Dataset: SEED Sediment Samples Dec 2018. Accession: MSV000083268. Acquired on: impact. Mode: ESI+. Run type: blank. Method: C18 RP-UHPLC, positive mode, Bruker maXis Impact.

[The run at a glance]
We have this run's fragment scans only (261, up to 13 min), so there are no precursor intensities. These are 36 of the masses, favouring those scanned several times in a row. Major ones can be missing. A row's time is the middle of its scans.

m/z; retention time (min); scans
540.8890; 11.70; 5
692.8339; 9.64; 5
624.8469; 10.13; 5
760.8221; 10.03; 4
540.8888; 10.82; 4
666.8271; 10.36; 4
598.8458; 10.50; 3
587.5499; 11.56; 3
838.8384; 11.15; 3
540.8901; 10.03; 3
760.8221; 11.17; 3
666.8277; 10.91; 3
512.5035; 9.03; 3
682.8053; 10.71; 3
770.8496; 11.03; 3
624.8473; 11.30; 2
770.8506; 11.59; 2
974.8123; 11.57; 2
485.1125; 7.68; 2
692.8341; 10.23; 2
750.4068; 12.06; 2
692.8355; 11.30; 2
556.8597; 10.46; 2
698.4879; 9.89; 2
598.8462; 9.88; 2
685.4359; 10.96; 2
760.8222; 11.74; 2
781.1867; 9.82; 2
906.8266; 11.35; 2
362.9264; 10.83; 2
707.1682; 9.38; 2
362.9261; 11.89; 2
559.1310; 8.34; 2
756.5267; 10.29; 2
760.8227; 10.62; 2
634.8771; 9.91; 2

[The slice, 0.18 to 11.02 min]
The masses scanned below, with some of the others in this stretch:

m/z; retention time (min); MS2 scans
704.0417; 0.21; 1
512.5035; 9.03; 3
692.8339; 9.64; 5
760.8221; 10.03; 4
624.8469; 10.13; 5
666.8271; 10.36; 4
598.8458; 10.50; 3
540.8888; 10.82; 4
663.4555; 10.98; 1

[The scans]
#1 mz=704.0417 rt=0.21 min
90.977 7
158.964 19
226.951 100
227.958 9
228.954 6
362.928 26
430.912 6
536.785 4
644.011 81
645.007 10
Best formula C19H21ClF3N3O20 as [M+H]+; not identified further.
Fragment ions:
  227.958 C4F2NO8+
  644.011 C18H18ClF3NO19+ (CH4N2O lost)
  645.007 C17H17ClF3N2O19+ (C2H5NO lost)

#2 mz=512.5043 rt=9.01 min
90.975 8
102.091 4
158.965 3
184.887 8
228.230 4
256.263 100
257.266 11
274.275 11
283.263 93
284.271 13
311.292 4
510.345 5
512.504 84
Ion formula C32H66NO3+; adduct and structure open. Class: Fatty Acyls.
Fragment ions:
  256.263 C16H34NO+
  283.263 C18H35O2+
  512.504 C32H66NO3+ (precursor)

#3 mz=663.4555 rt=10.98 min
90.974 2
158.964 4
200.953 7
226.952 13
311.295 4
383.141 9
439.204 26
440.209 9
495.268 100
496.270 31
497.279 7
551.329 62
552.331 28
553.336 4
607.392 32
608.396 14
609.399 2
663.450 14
[M+H]+ of Tris(2,4-di-tert-butylphenyl)phosphate (C42H63O4P); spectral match. CC(C)(C)c1ccc(OP(=O)(Oc2ccc(C(C)(C)C)cc2C(C)(C)C)Oc2ccc(C(C)(C)C)cc2C(C)(C)C)c(C(C)(C)C)c1. Compound class: Organic phosphoric acids and derivatives.
Fragment ions:
  383.141 C22H24O4P+
  439.204 C26H32O4P+
  551.329 C34H48O4P+
  607.392 C38H56O4P+ (C4H8 lost)
  663.450 C42H64O4P+ (precursor)

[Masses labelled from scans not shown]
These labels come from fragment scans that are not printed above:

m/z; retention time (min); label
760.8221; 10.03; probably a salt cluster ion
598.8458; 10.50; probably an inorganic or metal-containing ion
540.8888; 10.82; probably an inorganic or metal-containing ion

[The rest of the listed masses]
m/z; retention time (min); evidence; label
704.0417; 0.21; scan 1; probably C19H21ClF3N3O20 [M+H]+
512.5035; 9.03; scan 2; C32H66NO3+
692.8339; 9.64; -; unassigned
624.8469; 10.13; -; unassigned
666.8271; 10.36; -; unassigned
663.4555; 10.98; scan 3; putatively Tris(2,4-di-tert-butylphenyl)phosphate, C42H63O4P [M+H]+, usually a lab contaminant